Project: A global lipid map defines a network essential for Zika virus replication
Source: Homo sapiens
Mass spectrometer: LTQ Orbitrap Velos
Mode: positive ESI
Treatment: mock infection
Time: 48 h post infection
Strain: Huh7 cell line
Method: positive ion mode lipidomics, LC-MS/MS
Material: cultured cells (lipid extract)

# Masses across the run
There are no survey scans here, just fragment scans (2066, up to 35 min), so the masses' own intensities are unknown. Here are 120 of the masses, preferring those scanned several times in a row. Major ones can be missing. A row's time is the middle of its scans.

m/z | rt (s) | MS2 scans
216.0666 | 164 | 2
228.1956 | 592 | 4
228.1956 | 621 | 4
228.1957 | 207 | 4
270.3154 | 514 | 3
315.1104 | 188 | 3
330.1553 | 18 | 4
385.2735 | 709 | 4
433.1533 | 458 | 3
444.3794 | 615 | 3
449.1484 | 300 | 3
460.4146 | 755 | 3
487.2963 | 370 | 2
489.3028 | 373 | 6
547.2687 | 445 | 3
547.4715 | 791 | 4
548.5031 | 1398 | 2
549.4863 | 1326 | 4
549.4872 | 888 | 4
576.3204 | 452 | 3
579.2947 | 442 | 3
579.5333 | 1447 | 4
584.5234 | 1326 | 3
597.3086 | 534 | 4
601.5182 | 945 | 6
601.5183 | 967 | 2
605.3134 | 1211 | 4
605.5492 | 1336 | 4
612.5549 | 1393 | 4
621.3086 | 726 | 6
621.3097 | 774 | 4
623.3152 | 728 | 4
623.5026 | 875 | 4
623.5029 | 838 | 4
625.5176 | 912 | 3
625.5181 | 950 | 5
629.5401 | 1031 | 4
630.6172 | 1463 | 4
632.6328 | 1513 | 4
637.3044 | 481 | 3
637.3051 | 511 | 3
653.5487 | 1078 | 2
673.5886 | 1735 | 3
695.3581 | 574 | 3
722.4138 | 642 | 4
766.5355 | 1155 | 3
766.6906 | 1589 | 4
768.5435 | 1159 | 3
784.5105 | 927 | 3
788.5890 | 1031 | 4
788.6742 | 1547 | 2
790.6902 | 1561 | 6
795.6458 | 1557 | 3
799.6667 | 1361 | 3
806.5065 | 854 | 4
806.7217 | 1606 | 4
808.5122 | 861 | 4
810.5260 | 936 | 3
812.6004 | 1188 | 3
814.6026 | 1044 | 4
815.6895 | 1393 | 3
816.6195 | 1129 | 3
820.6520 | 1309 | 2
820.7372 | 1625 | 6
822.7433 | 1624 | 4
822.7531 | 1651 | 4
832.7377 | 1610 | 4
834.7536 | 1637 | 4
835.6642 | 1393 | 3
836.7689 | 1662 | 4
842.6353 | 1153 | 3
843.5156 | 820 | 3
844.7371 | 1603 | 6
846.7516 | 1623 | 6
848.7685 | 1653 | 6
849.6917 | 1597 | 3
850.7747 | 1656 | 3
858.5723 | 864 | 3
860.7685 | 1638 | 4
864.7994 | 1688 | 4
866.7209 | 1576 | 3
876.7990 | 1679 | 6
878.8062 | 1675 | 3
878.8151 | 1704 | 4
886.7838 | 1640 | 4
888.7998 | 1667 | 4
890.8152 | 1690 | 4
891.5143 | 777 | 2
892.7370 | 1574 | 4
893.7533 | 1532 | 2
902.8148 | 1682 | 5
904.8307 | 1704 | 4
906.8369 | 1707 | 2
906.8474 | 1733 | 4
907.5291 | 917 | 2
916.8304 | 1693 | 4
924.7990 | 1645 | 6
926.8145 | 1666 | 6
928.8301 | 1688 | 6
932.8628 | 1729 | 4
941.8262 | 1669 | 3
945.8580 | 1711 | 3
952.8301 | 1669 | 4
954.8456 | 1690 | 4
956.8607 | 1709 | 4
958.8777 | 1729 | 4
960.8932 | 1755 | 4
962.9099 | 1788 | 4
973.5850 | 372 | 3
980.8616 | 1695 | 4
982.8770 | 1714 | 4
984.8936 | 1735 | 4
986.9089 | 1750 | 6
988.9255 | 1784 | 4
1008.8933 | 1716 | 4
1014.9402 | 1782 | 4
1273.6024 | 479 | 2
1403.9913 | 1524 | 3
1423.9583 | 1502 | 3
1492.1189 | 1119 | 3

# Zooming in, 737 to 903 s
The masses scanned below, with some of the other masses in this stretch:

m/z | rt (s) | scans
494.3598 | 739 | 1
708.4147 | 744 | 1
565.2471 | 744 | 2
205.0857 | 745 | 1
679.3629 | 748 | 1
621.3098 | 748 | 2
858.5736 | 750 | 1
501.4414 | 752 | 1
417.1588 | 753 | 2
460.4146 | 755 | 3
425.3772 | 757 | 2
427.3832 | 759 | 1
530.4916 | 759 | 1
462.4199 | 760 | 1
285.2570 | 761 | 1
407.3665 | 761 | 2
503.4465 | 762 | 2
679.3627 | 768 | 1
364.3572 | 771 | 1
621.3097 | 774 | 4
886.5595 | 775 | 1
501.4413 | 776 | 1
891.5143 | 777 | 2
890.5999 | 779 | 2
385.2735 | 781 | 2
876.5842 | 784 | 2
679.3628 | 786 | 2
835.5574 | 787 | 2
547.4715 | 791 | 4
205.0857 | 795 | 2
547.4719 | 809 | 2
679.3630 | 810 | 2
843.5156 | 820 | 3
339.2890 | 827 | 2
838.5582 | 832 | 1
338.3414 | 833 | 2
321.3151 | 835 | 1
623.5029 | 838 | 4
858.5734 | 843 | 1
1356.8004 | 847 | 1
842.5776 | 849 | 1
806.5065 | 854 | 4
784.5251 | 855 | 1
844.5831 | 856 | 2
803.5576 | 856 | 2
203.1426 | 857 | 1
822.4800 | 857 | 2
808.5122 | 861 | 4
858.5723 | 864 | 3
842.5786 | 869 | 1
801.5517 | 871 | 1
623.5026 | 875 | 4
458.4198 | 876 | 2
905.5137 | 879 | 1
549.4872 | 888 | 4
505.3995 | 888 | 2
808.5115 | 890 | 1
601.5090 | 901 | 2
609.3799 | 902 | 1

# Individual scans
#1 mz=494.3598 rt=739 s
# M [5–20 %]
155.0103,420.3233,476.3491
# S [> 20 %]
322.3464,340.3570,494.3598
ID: Lipid LPE O-20:1 (C25H52NO6P, [M+H]+); chains and positions are not fixed.
Peaks: 494.3598 = precursor; 476.3491 = C25H51NO5P+ loss of H2O; 420.3233 = C22H47NO4P+ loss of C3H6O2; 340.3570 = C22H46NO+; 322.3464 = C22H44N+; 155.0103 = C3H8O5P+

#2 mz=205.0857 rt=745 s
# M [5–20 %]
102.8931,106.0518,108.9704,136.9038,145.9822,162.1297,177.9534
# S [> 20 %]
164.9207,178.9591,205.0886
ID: Reads as inorganic or metal-containing ion. A better scan would help confirm this.

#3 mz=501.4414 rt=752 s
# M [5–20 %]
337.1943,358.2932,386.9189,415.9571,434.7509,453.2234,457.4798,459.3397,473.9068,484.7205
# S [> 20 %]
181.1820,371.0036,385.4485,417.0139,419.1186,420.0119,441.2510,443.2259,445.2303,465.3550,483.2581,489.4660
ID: Tentative composition C32H57N2O2+. Another ion of the same compound would help confirm this.

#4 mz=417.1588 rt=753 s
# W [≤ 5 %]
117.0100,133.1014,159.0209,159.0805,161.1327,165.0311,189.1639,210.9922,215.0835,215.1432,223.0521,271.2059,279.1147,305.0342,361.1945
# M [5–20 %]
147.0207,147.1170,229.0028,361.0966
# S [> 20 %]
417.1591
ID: Tentatively CC(C)(C)c1ccc(OP2OCC3(COP(O)OC3)CO2)c(C(C)(C)C)c1 (C19H30O6P2, [M+H]+).
Peaks: 417.1591 = precursor; 361.0966 = C15H23O6P2+ loss of C4H8; 305.0342 = C11H15O6P2+; 279.1147 = C15H20O3P+; 229.0028 = C5H11O6P2+; 223.0521 = C11H12O3P+; 215.1432 = C15H19O+; 215.0835 = C10H16O3P+; 210.9922 = C5H9O5P2+; 189.1639 = C14H21+; 161.1327 = C12H17+; 159.0805 = C11H11O+; 159.0209 = C6H8O3P+; 147.1170 = C11H15+; 147.0207 = C5H8O3P+; 133.1014 = C10H13+
Ranked candidates for C19H30O6P2 [M+H]+: CC(C)(C)c1ccc(OP2OCC3(COP(O)OC3)CO2)c(C(C)(C)C)c1 0.58; none of these 0.42

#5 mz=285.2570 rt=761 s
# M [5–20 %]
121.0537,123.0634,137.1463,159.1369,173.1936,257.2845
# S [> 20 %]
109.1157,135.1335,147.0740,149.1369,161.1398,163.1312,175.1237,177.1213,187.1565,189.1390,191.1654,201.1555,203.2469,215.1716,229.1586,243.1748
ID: The ion is C21H33+. A better scan would help confirm this. Much of the strong signal is not assigned to this ion.

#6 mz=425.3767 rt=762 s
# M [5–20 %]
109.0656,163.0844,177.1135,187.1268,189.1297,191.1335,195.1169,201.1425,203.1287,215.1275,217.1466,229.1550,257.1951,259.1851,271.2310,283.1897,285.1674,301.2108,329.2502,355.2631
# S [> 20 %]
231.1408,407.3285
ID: Tentative composition C30H49O+. A better scan would help confirm this. Much of the strong signal is not assigned to this ion.

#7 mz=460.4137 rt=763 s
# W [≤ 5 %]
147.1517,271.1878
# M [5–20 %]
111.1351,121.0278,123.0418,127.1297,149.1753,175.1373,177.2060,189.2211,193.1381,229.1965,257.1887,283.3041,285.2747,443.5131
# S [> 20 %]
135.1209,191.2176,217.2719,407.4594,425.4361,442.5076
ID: Tentative composition C30H54NO2+. Much of the strong signal is not assigned to this ion.

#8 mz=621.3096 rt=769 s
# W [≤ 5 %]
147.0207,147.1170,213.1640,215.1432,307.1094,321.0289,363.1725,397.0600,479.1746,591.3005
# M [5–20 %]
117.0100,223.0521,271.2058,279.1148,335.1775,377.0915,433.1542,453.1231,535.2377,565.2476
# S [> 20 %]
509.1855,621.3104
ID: Tentatively CC(C)(C)c1ccc(OP2OCC3(CO2)COP(=O)(Oc2ccc(C(C)(C)C)cc2C(C)(C)C)OC3)c(C(C)(C)C)c1 (C33H50O7P2, [M+H]+).
Peaks: 621.3104 = precursor; 591.3005 = C32H49O6P2+ loss of CH2O; 565.2476 = C29H43O7P2+ loss of C4H8; 535.2377 = C28H41O6P2+ loss of C5H10O; 509.1855 = C25H35O7P2+; 479.1746 = C24H33O6P2+; 453.1231 = C21H27O7P2+; 433.1542 = C19H31O7P2+; 397.0600 = C17H19O7P2+; 377.0915 = C15H23O7P2+; 363.1725 = C20H28O4P+; 335.1775 = C19H28O3P+; 321.0289 = C11H15O7P2+; 307.1094 = C16H20O4P+; 279.1148 = C15H20O3P+; 271.2058 = C19H27O+; 223.0521 = C11H12O3P+; 215.1432 = C15H19O+; 213.1640 = C16H21+; 147.1170 = C11H15+; 147.0207 = C5H8O3P+
Ranked candidates for C33H50O7P2 [M+H]+: CC(C)(C)c1ccc(OP2OCC3(CO2)COP(=O)(Oc2ccc(C(C)(C)C)cc2C(C)(C)C)OC3)c(C(C)(C)C)c1 0.55; none of these 0.45

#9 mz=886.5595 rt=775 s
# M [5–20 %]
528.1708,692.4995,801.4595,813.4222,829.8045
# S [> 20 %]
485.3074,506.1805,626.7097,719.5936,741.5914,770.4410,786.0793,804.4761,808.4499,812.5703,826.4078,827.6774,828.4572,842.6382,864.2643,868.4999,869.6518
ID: Tentative composition C50H81NO10P+. Another ion of the same compound would help confirm this. Much of the strong signal is not assigned to this ion.

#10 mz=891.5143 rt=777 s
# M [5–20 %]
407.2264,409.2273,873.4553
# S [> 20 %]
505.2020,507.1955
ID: Tentative composition C50H77NaO10P+. A better scan would help confirm this.

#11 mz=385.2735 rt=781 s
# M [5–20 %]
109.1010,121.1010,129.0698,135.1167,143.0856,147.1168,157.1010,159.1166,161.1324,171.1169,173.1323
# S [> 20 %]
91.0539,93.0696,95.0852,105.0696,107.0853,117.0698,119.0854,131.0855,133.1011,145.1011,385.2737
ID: The ion is C25H37O3+.
Peaks: 385.2737 = precursor; 173.1323 = C13H17+; 171.1169 = C13H15+; 161.1324 = C12H17+; 159.1166 = C12H15+; 157.1010 = C12H13+; 147.1168 = C11H15+; 145.1011 = C11H13+; 143.0856 = C11H11+; 135.1167 = C10H15+; 133.1011 = C10H13+; 131.0855 = C10H11+; 129.0698 = C10H9+; 121.1010 = C9H13+; 119.0854 = C9H11+; 117.0698 = C9H9+; 109.1010 = C8H13+; 107.0853 = C8H11+; 105.0696 = C8H9+; 95.0852 = C7H11+; 93.0696 = C7H9+; 91.0539 = C7H7+

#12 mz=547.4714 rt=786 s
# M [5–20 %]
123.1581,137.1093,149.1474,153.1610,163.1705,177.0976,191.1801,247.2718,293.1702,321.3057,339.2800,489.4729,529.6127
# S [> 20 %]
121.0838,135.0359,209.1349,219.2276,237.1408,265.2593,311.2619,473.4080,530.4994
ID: The ion is C35H63O4+. A better scan would help confirm this. Much of the strong signal is not assigned to this ion.

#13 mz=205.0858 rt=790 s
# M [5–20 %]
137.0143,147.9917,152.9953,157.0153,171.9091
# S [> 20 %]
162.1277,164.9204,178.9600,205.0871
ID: Reads as inorganic or metal-containing ion. A better scan would help confirm this.

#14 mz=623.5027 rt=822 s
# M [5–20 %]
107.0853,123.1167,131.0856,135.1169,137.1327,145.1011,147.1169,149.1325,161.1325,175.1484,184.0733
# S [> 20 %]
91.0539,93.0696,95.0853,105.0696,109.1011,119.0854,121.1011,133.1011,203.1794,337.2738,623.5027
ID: Ion C41H67O4+, likely [M+H-H2O]+ of C41H68O5; structure open. Likely class: Glycerolipids.
Peaks: 623.5027 = precursor; 337.2738 = C21H37O3+; 203.1794 = C15H23+; 175.1484 = C13H19+; 161.1325 = C12H17+; 149.1325 = C11H17+; 147.1169 = C11H15+; 145.1011 = C11H13+; 137.1327 = C10H17+; 135.1169 = C10H15+; 133.1011 = C10H13+; 131.0856 = C10H11+; 123.1167 = C9H15+; 121.1011 = C9H13+; 119.0854 = C9H11+; 109.1011 = C8H13+; 107.0853 = C8H11+; 105.0696 = C8H9+; 95.0853 = C7H11+; 93.0696 = C7H9+; 91.0539 = C7H7+

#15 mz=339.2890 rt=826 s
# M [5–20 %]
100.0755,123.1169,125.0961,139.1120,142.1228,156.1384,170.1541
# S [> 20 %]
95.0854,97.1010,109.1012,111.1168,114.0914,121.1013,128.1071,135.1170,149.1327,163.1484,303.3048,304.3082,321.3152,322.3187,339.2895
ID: Tentative composition C21H39O3+.
Peaks: 339.2895 = precursor; 163.1484 = C12H19+; 149.1327 = C11H17+; 139.1120 = C9H15O+; 135.1170 = C10H15+; 125.0961 = C8H13O+; 123.1169 = C9H15+; 121.1013 = C9H13+; 111.1168 = C8H15+; 109.1012 = C8H13+; 97.1010 = C7H13+; 95.0854 = C7H11+

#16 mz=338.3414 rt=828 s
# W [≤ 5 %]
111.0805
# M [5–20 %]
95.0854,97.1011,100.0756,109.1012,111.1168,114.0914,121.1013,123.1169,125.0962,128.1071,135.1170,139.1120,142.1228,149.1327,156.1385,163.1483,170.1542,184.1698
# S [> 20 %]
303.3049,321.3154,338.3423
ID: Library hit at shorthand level: FA 22:1 amide | C22H43NO | [M+H]+. (fatty acid amide).
Peaks: 338.3423 = precursor; 321.3154 = C22H41O+ loss of NH3; 303.3049 = C22H39+ loss of H2O + NH3; 184.1698 = C11H22NO+; 170.1542 = C10H20NO+; 163.1483 = C12H19+; 156.1385 = C9H18NO+; 149.1327 = C11H17+; 142.1228 = C8H16NO+; 139.1120 = C9H15O+; 135.1170 = C10H15+; 128.1071 = C7H14NO+; 123.1169 = C9H15+; 121.1013 = C9H13+; 114.0914 = C6H12NO+; 111.1168 = C8H15+; 109.1012 = C8H13+; 97.1011 = C7H13+

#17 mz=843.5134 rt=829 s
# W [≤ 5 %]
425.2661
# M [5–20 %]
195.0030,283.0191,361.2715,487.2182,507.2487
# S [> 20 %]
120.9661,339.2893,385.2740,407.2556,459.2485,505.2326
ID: Tentative composition C46H77NaO10P+.
Peaks: 385.2740 = C25H37O3+; 361.2715 = C21H38NaO3+; 339.2893 = C21H39O3+; 283.0191 = C6H13NaO9P+; 195.0030 = C3H9NaO6P+

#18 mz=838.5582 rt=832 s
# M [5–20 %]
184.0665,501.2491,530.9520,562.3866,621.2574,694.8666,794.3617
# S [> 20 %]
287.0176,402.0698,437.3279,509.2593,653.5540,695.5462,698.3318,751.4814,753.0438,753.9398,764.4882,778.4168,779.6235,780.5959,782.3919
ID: [M+H]+ of PS 40:5, C46H80NO10P (rule-based lipid annotation).
Peaks: 764.4882 = C42H71NO9P+ loss of C4H10O; 562.3866 = C29H57NO7P+; 501.2491 = C24H40NO8P+•; 402.0698 = C16H19O10P+•

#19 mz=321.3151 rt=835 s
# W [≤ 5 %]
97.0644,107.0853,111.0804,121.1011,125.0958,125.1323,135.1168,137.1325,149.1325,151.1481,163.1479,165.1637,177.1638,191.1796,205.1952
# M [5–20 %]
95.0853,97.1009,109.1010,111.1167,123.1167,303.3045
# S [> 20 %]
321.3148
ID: Appears at about the same time as scan 16, and together they fit one molecule, C22H43NO, as [M+H]+ there and [M+H-NH3]+ here. That would make the ion C22H41O+.
Peaks: 321.3148 = precursor; 303.3045 = C22H39+ loss of H2O; 205.1952 = C15H25+; 191.1796 = C14H23+; 177.1638 = C13H21+; 165.1637 = C12H21+; 163.1479 = C12H19+; 151.1481 = C11H19+; 149.1325 = C11H17+; 137.1325 = C10H17+; 135.1168 = C10H15+; 125.1323 = C9H17+; 125.0958 = C8H13O+; 123.1167 = C9H15+; 121.1011 = C9H13+; 111.1167 = C8H15+; 111.0804 = C7H11O+; 109.1010 = C8H13+; 107.0853 = C8H11+; 97.1009 = C7H13+; 97.0644 = C6H9O+; 95.0853 = C7H11+

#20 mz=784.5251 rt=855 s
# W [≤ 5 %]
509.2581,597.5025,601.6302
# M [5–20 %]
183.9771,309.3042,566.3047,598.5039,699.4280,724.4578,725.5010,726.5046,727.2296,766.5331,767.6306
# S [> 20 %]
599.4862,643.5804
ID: Tentative composition C48H70N3O6+. Another ion of the same compound would help confirm this.

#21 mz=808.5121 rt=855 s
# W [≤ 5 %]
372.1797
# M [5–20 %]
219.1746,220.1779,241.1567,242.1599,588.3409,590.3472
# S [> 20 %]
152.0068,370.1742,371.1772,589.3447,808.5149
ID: Tentative composition C48H69N3NaO6+. What was isolated is the M+2 isotope of that ion.

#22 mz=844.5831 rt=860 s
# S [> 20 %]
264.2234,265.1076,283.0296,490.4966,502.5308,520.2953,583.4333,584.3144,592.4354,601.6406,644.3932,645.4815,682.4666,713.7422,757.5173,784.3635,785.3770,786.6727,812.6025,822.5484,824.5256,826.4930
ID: Tentative composition C49H83NO8P+. A better scan would help confirm this.

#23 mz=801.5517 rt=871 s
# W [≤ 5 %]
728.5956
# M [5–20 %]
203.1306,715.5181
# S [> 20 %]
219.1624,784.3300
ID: Tentative composition C48H73N4O6+. Another ion of the same compound would help confirm this.
Peaks: 715.5181 = C44H67N4O4+ loss of C4H6O2; 219.1624 = C14H21NO+•

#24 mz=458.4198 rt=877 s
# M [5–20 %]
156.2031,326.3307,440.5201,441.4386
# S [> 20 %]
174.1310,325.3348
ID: Ion C27H56NO4+, likely [M+H]+ of C27H55NO4; structure open. Likely class: Fatty Acyls. A better scan would help confirm this.

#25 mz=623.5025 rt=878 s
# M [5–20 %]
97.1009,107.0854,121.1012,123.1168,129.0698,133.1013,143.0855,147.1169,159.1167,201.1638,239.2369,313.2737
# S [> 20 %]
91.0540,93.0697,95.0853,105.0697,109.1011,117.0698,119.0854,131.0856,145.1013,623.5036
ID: The ion is C41H67O4+. Likely class: Glycerolipids.
Peaks: 623.5036 = precursor; 313.2737 = C19H37O3+; 239.2369 = C16H31O+; 201.1638 = C15H21+; 159.1167 = C12H15+; 147.1169 = C11H15+; 145.1013 = C11H13+; 143.0855 = C11H11+; 133.1013 = C10H13+; 131.0856 = C10H11+; 129.0698 = C10H9+; 123.1168 = C9H15+; 121.1012 = C9H13+; 119.0854 = C9H11+; 117.0698 = C9H9+; 109.1011 = C8H13+; 107.0854 = C8H11+; 105.0697 = C8H9+; 97.1009 = C7H13+; 95.0853 = C7H11+; 93.0697 = C7H9+; 91.0540 = C7H7+

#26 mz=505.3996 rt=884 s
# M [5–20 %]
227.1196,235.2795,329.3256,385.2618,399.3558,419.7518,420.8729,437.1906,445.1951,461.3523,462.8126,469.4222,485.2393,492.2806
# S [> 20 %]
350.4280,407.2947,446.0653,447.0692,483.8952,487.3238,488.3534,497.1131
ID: Tentative composition C30H53N2O4+. A better scan would help confirm this. Much of the strong signal is not assigned to this ion.

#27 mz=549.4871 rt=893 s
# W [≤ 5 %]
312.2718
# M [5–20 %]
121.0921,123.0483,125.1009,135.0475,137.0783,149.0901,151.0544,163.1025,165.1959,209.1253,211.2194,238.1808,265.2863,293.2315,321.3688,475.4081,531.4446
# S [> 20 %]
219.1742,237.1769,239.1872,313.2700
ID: The ion is C35H65O4+. A better scan would help confirm this.

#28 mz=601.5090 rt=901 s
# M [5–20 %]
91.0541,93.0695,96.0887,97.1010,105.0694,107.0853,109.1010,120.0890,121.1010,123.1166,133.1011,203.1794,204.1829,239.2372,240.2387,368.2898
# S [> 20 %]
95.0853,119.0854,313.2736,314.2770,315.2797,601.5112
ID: By mass alone: 133.1011 C10H13+, 123.1166 C9H15+, 121.1010 C9H13+, 119.0854 C9H11+, 109.1010 C8H13+, 107.0853 C8H11+, 105.0694 C8H9+, 97.1010 C7H13+, 95.0853 C7H11+, 93.0695 C7H9+, 91.0541 C7H7+. Possible markers: 91.0541 (benzyl or tropylium).

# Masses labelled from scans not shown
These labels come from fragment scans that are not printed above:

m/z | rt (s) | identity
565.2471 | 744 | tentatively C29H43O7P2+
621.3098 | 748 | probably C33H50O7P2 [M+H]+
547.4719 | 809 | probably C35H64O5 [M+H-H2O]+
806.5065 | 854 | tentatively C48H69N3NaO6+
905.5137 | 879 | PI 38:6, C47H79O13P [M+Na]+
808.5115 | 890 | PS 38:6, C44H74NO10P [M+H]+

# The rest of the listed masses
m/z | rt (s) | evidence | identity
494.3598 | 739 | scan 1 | LPE O-20:1, C25H52NO6P [M+H]+
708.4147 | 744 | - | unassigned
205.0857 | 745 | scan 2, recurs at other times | probably an inorganic or metal-containing ion (perhaps background, or a peak's tail)
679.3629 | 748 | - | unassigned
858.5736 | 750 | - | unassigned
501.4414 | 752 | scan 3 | tentatively C32H57N2O2+
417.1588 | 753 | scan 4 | tentatively CC(C)(C)c1ccc(OP2OCC3(COP(O)OC3)CO2)c(C(C)(C)C)c1, C19H30O6P2 [M+H]+, usually a lab contaminant
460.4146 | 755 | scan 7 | tentatively C30H54NO2+ (the spectrum may be mixed)
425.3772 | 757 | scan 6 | tentatively C30H49O+ (the spectrum may be mixed)
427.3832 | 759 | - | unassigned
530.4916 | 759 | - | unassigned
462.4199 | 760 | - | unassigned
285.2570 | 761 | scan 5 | probably C21H33+ (the spectrum may be mixed)
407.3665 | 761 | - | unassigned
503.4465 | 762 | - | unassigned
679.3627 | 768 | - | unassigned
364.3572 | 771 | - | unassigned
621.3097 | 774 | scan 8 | tentatively CC(C)(C)c1ccc(OP2OCC3(CO2)COP(=O)(Oc2ccc(C(C)(C)C)cc2C(C)(C)C)OC3)c(C(C)(C)C)c1, C33H50O7P2 [M+H]+, usually a lab contaminant
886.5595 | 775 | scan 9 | tentatively C50H81NO10P+ (the spectrum may be mixed)
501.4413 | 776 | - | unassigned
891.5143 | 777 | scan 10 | tentatively C50H77NaO10P+
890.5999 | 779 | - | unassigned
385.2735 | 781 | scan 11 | C25H37O3+
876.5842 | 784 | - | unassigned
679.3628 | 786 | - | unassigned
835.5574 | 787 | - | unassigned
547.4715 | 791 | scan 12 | probably C35H63O4+ (the spectrum may be mixed)
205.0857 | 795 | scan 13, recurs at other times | probably an inorganic or metal-containing ion (perhaps background, or a peak's tail)
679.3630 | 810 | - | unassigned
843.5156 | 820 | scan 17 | tentatively C46H77NaO10P+
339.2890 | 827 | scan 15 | tentatively C21H39O3+
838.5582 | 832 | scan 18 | PS 40:5, C46H80NO10P [M+H]+
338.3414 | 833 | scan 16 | putatively FA 22:1 amide, C22H43NO [M+H]+, usually a lab contaminant
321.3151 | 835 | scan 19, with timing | probably [M+H-NH3]+ of the molecule that gives 338.3414 (putatively FA 22:1 amide), usually a lab contaminant
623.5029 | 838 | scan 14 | probably C41H68O5 [M+H-H2O]+
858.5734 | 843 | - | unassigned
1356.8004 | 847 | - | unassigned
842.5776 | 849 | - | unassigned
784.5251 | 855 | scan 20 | tentatively C48H70N3O6+
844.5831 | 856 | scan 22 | tentatively C49H83NO8P+
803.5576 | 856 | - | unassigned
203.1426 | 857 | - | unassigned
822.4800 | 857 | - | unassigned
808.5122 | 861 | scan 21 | perhaps an isotope peak of C48H69N3NaO6+
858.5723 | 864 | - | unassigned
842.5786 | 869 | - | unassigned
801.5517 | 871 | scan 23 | tentatively C48H73N4O6+
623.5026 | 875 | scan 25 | C41H67O4+
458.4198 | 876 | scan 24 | probably C27H55NO4 [M+H]+
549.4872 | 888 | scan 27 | probably C35H65O4+
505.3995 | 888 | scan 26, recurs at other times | tentatively C30H53N2O4+ (the spectrum may be mixed) (perhaps background, or a peak's tail)
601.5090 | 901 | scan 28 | unassigned
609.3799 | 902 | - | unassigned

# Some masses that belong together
- At 833 s, 2 masses probably come from one molecule, putatively FA 22:1 amide (C22H43NO), usually a lab contaminant: 338.3414 [M+H]+ and 321.3151 [M+H-NH3]+.